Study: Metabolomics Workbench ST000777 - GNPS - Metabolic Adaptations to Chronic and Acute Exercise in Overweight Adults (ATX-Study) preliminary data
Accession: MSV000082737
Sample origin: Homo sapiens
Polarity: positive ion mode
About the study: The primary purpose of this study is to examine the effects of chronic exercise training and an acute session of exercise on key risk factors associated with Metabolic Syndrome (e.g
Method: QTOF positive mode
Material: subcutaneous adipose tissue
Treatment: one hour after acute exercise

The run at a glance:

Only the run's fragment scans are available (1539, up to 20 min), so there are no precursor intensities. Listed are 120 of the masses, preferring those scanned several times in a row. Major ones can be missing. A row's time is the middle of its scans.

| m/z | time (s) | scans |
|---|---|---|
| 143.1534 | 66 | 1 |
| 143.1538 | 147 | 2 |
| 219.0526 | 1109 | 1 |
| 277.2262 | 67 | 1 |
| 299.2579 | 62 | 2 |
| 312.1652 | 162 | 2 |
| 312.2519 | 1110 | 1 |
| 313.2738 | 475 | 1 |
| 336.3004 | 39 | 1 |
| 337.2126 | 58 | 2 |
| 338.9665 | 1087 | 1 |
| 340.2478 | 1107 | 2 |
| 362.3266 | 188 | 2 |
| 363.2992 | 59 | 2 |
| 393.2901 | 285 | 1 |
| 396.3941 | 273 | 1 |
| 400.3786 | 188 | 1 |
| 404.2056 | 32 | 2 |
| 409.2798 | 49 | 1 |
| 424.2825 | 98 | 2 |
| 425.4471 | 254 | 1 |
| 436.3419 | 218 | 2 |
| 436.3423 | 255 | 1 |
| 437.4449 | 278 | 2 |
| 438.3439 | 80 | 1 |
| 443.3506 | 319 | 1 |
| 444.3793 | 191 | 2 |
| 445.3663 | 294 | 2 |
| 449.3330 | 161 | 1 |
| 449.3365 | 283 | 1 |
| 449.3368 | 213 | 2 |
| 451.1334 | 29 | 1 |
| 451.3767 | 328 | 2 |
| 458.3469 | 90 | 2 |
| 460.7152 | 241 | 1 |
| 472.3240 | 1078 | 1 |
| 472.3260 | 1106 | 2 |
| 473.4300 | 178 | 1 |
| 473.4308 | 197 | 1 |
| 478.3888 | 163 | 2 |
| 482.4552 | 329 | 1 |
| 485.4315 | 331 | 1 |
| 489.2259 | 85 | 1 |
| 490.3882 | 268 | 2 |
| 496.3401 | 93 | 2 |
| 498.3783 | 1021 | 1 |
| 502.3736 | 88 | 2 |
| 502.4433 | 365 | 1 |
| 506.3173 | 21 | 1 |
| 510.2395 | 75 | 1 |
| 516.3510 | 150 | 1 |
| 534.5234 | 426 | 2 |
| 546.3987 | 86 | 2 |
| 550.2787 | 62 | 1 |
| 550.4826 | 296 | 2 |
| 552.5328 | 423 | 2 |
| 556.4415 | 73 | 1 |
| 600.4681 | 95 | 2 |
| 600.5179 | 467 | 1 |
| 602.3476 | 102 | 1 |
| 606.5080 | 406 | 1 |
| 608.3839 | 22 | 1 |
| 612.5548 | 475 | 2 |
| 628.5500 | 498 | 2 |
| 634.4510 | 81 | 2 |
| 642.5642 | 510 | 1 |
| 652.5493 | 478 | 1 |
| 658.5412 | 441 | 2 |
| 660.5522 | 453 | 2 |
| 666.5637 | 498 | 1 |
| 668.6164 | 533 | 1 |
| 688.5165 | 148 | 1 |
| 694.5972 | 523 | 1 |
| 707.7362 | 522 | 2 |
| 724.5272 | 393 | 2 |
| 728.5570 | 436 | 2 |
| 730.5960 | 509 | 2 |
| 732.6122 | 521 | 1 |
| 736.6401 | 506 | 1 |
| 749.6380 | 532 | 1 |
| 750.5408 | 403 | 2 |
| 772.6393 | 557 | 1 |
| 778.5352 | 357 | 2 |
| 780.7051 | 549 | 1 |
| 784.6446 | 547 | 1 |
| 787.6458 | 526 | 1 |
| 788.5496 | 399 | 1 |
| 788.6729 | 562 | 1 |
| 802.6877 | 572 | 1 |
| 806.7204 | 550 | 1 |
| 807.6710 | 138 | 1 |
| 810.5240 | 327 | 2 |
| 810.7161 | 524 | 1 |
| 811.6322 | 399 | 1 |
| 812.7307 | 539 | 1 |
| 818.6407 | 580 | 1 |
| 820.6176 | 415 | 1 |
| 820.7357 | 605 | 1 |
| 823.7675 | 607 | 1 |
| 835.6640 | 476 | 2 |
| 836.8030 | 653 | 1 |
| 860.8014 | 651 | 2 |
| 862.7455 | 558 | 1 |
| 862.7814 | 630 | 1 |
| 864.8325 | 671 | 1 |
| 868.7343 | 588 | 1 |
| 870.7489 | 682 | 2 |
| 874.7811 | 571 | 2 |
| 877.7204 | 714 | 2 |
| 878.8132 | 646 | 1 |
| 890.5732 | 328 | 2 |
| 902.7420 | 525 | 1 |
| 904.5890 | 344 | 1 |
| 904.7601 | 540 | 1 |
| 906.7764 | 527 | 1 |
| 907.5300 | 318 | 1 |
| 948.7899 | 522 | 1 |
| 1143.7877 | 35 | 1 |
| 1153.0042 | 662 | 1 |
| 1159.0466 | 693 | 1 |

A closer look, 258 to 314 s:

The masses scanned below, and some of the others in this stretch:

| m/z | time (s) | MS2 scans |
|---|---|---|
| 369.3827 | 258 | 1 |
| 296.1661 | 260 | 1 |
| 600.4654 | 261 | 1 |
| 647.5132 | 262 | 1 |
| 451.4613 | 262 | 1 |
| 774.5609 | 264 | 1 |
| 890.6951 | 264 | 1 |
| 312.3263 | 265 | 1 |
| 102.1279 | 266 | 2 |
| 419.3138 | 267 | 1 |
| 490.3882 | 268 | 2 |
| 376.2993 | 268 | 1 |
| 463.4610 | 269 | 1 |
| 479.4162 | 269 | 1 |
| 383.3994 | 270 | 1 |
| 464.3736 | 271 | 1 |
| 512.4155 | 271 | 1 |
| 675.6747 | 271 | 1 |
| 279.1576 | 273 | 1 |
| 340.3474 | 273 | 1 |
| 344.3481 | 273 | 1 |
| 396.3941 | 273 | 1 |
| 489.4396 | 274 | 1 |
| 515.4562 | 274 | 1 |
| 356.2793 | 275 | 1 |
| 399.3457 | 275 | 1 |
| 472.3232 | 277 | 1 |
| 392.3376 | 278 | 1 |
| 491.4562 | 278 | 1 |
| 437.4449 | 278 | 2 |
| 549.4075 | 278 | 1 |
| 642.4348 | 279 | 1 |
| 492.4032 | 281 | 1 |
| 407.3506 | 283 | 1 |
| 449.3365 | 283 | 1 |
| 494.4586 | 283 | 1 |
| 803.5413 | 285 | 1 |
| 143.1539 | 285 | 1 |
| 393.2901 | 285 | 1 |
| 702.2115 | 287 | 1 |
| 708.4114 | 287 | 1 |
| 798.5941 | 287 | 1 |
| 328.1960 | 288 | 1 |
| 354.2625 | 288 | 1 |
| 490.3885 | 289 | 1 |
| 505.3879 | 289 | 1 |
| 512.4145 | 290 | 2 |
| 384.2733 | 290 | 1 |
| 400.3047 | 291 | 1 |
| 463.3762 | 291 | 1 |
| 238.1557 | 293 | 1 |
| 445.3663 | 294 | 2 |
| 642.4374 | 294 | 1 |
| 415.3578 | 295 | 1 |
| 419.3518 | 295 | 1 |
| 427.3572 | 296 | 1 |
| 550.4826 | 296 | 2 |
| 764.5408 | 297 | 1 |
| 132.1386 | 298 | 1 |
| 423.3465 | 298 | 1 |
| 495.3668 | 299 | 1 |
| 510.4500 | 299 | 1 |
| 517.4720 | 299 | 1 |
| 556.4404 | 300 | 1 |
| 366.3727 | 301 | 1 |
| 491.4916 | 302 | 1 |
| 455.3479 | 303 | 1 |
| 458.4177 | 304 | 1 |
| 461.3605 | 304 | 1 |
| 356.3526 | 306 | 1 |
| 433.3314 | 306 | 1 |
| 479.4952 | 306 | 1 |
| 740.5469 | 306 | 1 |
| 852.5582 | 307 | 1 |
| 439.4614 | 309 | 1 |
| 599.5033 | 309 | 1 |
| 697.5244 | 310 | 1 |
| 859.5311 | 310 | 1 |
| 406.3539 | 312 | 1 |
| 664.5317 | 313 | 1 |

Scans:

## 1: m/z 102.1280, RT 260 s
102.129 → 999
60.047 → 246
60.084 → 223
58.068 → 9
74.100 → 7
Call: Best ion formula, uncertain: C6H16N+.

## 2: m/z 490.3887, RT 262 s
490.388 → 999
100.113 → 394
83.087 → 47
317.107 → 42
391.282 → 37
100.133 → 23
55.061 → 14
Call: Ion C30H52NO4+, likely [M+H]+ of C30H51NO4; structure open. This scan alone may not settle the call. Confidence 0.73.
Peak formulas, by exact mass: 490.388 C30H52NO4+ (precursor) | 100.113 C6H14N+

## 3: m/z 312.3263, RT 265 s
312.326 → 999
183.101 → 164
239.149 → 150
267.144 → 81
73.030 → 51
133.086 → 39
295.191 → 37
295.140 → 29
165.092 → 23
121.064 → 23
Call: No confident formula. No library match.

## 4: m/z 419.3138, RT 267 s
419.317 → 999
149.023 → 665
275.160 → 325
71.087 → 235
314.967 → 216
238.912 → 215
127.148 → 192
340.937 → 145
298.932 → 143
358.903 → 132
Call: Ion formula C26H43O4+; adduct and structure open.

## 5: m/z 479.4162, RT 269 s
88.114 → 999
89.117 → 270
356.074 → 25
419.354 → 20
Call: Best ion formula, uncertain: C27H56N2NaO3+. Another ion of the same compound would help confirm this.

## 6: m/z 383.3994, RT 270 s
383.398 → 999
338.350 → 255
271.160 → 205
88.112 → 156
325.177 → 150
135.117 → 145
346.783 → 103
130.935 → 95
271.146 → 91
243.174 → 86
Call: Best ion formula, uncertain: C24H51N2O+. This scan alone may not settle the call.

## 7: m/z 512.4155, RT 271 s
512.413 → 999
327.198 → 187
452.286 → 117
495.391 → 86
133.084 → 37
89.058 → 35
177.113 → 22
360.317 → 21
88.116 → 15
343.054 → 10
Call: Best ion formula, uncertain: C26H58NO8+. This scan alone may not settle the call.

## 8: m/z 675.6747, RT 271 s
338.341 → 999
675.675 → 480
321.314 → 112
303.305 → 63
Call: Ion formula C44H87N2O2+; adduct and structure open. Confidence 0.98. Likely class: Fatty Acyls.
Peak formulas, by exact mass: 675.675 C44H87N2O2+ (precursor) | 338.341 C22H44NO+ | 321.314 C22H41O+ | 303.305 C22H39+

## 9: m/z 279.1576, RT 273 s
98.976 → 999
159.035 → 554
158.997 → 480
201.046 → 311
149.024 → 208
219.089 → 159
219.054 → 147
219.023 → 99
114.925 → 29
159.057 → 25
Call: Probably not a sample metabolite as such: calcium adduct ion, CaC10H27N2O4+. Confidence 0.73.

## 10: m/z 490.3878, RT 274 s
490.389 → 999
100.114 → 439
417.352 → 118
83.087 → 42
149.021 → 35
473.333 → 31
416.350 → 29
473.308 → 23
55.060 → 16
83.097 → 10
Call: Ion formula C30H52NO4+; adduct and structure open. This scan alone may not settle the call.

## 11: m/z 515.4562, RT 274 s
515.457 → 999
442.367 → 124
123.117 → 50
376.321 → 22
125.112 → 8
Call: Best ion formula, uncertain: C33H59N2O2+. Confidence 0.83.
Structure candidates for C33H58N2O2 [M+H]+, most likely first: 3-(docosanoylamino)-N,N-diethylbenzamide, CCCCCCCCCCCCCCCCCCCCCC(=O)Nc1cccc(C(=O)N(CC)CC)c1: 22% | N-tert-butyl-3-(docosanoylamino)benzamide, CCCCCCCCCCCCCCCCCCCCCC(=O)Nc1cccc(C(=O)NC(C)(C)C)c1: 5% | N-butyl-3-(docosanoylamino)benzamide, CCCCCCCCCCCCCCCCCCCCCC(=O)Nc1cccc(C(=O)NCCCC)c1: 5% | 4-(docosanoylamino)-N,N-diethylbenzamide, CCCCCCCCCCCCCCCCCCCCCC(=O)Nc1ccc(C(=O)N(CC)CC)cc1: 4% | N-butan-2-yl-3-(docosanoylamino)benzamide, CCCCCCCCCCCCCCCCCCCCCC(=O)Nc1cccc(C(=O)NC(C)CC)c1: 4% | not listed: 60%
Peak formulas, by exact mass: 515.457 C33H59N2O2+ (precursor) | 442.367 C29H48NO2+ loss of C4H11N | 376.321 C24H42NO2+ | 123.117 C9H15+

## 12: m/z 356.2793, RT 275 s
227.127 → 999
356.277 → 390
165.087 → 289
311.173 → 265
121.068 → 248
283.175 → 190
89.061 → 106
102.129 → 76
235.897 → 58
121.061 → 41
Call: Best ion formula, uncertain: C20H38NO4+. This scan alone may not settle the call. Confidence 0.89.
Peak formulas, by exact mass: 356.277 C20H38NO4+ (precursor) | 227.127 C12H19O4+

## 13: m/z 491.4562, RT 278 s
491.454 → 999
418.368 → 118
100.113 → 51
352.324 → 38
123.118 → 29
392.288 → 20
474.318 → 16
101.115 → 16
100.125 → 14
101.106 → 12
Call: Tentatively CCCCCCCCCCCCCCCCCCC1CC(=O)N(C2CC(C)(C)NC(C)(C)C2)C1=O or a related isomer (C31H58N2O2, [M+H]+). Confidence 0.67.
Peak formulas, by exact mass: 491.454 C31H59N2O2+ (precursor) | 418.368 C27H48NO2+ loss of C4H11N | 123.118 C9H15+ | 100.113 C6H14N+

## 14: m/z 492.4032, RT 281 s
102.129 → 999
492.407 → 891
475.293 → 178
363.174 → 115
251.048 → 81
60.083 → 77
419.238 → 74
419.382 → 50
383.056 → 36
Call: Best ion formula, uncertain: C30H54NO4+. This scan alone may not settle the call. Confidence 0.80.

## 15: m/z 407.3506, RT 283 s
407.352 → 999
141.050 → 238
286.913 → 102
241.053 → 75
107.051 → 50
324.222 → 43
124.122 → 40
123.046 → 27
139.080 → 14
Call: Best ion formula, uncertain: C26H47O3+. This scan alone may not settle the call.

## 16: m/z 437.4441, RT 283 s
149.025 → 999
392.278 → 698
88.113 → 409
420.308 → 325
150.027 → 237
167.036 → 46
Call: Best ion formula, uncertain: C28H57N2O+. This scan alone may not settle the call.

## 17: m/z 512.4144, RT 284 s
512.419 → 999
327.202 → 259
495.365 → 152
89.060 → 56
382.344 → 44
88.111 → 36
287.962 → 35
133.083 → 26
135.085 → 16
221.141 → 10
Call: Tentatively Dodecylheptaglycol, CCCCCCCCCCCCOCCOCCOCCOCCOCCOCCOCCO or a related isomer (C26H54O8, [M+NH4]+). Confidence 0.59.
Peak formulas, by exact mass: 512.419 C26H58NO8+ (precursor) | 327.202 C14H31O8+ | 89.060 C4H9O2+

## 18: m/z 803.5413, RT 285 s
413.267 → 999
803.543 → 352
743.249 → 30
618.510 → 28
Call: Ion formula C48H76NaO8+; adduct and structure open. Confidence 0.94.
Peak formulas, by exact mass: 803.543 C48H76NaO8+ (precursor) | 413.267 C24H38NaO4+

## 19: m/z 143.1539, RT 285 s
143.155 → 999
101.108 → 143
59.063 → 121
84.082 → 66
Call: Ion C8H19N2+, likely [M+H]+ of C8H18N2; structure open. Confidence 0.87. Likely class: Organonitrogen compounds.
Structure candidates for C8H18N2 [M+H]+, most likely first: N,N'-di(propan-2-yl)ethene-1,2-diamine, CC(C)NC=CNC(C)C: 6% | N,N'-di(propan-2-yl)ethanimidamide, CC(=NC(C)C)NC(C)C: 6% | not listed: 88%
Peak formulas, by exact mass: 143.155 C8H19N2+ (precursor) | 101.108 C5H13N2+ loss of C3H6 | 84.082 C5H10N+ loss of C3H9N

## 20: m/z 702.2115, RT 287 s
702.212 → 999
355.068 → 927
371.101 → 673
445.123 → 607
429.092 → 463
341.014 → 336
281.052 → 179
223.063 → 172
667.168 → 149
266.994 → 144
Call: Candidate ion formulas, none certain: C32H36N3O15+ 0.09. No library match.

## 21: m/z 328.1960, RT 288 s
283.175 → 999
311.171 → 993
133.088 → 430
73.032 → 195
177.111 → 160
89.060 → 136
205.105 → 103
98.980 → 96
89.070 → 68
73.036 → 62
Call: Losses from the precursor: NH3 to 311.171. Fragments with one fitting formula: 89.060 C4H9O2+. No confident formula. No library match.

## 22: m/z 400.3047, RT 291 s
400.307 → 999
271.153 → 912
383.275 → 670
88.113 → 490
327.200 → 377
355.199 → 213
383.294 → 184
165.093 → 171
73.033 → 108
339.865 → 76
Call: Best ion formula, uncertain: C22H42NO5+. This spectrum alone may not be enough to confirm it.

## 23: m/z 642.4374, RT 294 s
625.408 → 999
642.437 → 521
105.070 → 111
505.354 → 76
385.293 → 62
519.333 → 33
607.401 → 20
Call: Best ion formula, uncertain: C38H60NO7+. Confidence 0.51.
Structure candidates for C38H56O7 [M+NH4]+, most likely first: CCCCCCCCCCCCCCCC(=O)OCC(O)C1OC(c2ccc(C)cc2)OC2COC(c3ccc(C)cc3)OC21 (in silico): 10% | not listed: 90%
Peak formulas, by exact mass: 642.437 C38H60NO7+ (precursor) | 625.408 C38H57O7+ loss of NH3 | 505.354 C30H49O6+ | 105.070 C8H9+

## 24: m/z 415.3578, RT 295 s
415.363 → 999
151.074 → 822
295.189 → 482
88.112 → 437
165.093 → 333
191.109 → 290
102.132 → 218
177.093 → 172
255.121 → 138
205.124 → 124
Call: Best ion formula, uncertain: C28H47O2+. This scan alone may not settle the call.

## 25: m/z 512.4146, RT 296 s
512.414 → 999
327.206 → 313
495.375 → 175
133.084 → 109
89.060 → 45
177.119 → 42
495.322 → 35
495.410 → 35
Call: Best ion formula, uncertain: C26H58NO8+. This scan alone may not settle the call.

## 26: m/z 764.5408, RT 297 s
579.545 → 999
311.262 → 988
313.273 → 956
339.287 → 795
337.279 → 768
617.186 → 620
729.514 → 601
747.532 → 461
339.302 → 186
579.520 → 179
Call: Ion formula C40H79NO10P+; adduct and structure open.

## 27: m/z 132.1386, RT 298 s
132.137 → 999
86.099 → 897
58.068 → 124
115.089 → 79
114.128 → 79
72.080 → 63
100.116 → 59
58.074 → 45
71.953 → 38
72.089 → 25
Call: Fragments with one fitting formula: 114.128 C7H16N+, 72.080 C4H10N+. No confident formula. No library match.

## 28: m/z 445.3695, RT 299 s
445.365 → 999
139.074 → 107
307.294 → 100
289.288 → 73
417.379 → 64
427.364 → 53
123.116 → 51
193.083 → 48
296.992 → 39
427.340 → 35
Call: Fragments with one fitting formula: 123.116 C9H15+. No confident formula. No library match.

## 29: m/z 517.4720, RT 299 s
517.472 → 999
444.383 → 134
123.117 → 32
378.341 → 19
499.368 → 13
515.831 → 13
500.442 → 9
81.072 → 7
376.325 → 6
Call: Candidate ion formulas, none certain: C33H61N2O2+ 0.88. The first would be C33H60N2O2 as [M+H]+. If C33H61N2O2+: peaks explained: 444.383 C29H50NO2+, 123.117 C9H15+. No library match.

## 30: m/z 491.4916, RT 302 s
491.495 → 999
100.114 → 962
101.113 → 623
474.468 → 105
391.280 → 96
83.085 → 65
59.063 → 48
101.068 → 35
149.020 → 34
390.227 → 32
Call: Losses from the precursor: NH3 to 474.468. Fragments with one fitting formula: 83.085 C6H11+. No confident formula. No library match.

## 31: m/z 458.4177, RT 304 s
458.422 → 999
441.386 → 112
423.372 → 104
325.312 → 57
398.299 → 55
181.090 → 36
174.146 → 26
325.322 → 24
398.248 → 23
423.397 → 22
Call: Best ion formula, uncertain: C27H56NO4+. This scan alone may not settle the call.

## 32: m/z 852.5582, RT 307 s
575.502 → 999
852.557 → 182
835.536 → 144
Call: Ion C43H83NO13P+, likely [M+NH4]+ of C43H79O13P; structure open. Confidence 0.97.
Peak formulas, by exact mass: 852.557 C43H83NO13P+ (precursor) | 835.536 C43H80O13P+ loss of NH3 | 575.502 C37H67O4+

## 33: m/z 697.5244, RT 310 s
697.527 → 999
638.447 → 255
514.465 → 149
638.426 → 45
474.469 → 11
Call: Best ion formula, uncertain: C37H75N2NaO6P+. This scan alone may not settle the call.

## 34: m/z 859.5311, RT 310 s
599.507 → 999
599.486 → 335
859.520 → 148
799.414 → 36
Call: Best ion formula, uncertain: C45H80O13P+. This scan alone may not settle the call.

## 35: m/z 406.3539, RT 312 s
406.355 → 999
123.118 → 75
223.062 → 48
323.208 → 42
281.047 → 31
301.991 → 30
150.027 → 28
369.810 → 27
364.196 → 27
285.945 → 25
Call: Fragments with one fitting formula: 123.118 C9H15+. No confident formula. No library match.

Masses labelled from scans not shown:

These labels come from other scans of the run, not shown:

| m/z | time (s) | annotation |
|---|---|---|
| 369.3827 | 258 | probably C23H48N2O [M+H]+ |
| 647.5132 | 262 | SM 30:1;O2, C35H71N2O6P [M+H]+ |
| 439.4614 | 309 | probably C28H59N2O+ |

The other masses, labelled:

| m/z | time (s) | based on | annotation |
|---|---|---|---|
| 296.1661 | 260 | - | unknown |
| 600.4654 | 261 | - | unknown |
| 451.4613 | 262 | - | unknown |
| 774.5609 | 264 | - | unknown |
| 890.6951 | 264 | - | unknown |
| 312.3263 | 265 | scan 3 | unknown |
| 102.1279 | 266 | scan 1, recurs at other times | tentatively C6H16N+ (perhaps background, or a peak's tail) |
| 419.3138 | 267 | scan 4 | probably C26H43O4+ |
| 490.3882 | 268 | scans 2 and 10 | probably C30H51NO4 [M+H]+ |
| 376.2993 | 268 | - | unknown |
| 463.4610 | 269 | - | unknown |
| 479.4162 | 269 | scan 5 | tentatively C27H56N2NaO3+ |
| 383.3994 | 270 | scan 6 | tentatively C24H51N2O+ |
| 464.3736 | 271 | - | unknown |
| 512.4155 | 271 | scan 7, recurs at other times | tentatively C26H58NO8+ (perhaps background, or a peak's tail) |
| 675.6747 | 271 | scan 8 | C44H87N2O2+ |
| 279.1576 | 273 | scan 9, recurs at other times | probably a calcium adduct ion (perhaps background, or a peak's tail) |
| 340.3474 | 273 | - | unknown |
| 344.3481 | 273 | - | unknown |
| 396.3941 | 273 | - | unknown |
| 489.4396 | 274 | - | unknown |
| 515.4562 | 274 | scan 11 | tentatively C33H59N2O2+ |
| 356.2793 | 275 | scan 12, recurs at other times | tentatively C20H38NO4+ (perhaps background, or a peak's tail) |
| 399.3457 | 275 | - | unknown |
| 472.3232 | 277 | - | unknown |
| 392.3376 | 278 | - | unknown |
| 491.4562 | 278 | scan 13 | tentatively CCCCCCCCCCCCCCCCCCC1CC(=O)N(C2CC(C)(C)NC(C)(C)C2)C1=O or an isomer, C31H58N2O2 [M+H]+, usually a lab contaminant |
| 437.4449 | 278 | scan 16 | tentatively C28H57N2O+ |
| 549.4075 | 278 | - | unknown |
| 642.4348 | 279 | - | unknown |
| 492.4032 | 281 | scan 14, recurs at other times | tentatively C30H54NO4+ (perhaps background, or a peak's tail) |
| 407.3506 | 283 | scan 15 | tentatively C26H47O3+ |
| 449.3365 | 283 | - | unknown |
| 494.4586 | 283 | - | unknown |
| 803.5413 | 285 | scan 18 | C48H76NaO8+ |
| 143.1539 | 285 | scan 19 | probably C8H18N2 [M+H]+ |
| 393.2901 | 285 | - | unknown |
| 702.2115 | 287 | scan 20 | unknown |
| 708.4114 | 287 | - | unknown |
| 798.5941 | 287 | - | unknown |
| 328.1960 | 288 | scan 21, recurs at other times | unknown (perhaps background, or a peak's tail) |
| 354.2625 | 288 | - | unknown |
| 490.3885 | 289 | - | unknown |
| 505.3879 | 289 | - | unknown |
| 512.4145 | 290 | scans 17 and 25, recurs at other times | tentatively Dodecylheptaglycol or an isomer, C26H54O8 [M+NH4]+, usually a lab contaminant (perhaps background, or a peak's tail) |
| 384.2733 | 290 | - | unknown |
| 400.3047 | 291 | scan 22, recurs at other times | tentatively C22H42NO5+ (perhaps background, or a peak's tail) |
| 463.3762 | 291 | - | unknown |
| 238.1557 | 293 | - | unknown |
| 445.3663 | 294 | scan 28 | unknown |
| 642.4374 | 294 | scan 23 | tentatively C38H60NO7+ |
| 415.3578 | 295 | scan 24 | tentatively C28H47O2+ |
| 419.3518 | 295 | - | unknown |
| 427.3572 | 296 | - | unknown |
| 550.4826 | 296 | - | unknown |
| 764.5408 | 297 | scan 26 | probably C40H79NO10P+ |
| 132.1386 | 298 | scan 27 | unknown |
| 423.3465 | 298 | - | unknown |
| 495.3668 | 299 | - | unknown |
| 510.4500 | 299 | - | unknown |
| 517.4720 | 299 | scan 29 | unknown |
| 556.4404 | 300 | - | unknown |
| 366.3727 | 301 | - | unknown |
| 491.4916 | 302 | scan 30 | unknown |
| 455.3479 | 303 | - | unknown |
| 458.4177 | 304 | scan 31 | tentatively C27H56NO4+ |
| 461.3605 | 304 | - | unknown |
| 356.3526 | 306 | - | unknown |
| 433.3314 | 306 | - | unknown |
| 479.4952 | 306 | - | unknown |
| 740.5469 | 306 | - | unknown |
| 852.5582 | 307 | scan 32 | probably C43H79O13P [M+NH4]+ |
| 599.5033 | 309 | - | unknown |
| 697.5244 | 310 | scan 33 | tentatively C37H75N2NaO6P+ |
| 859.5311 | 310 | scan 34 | tentatively C45H80O13P+ |
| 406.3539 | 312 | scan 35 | unknown |
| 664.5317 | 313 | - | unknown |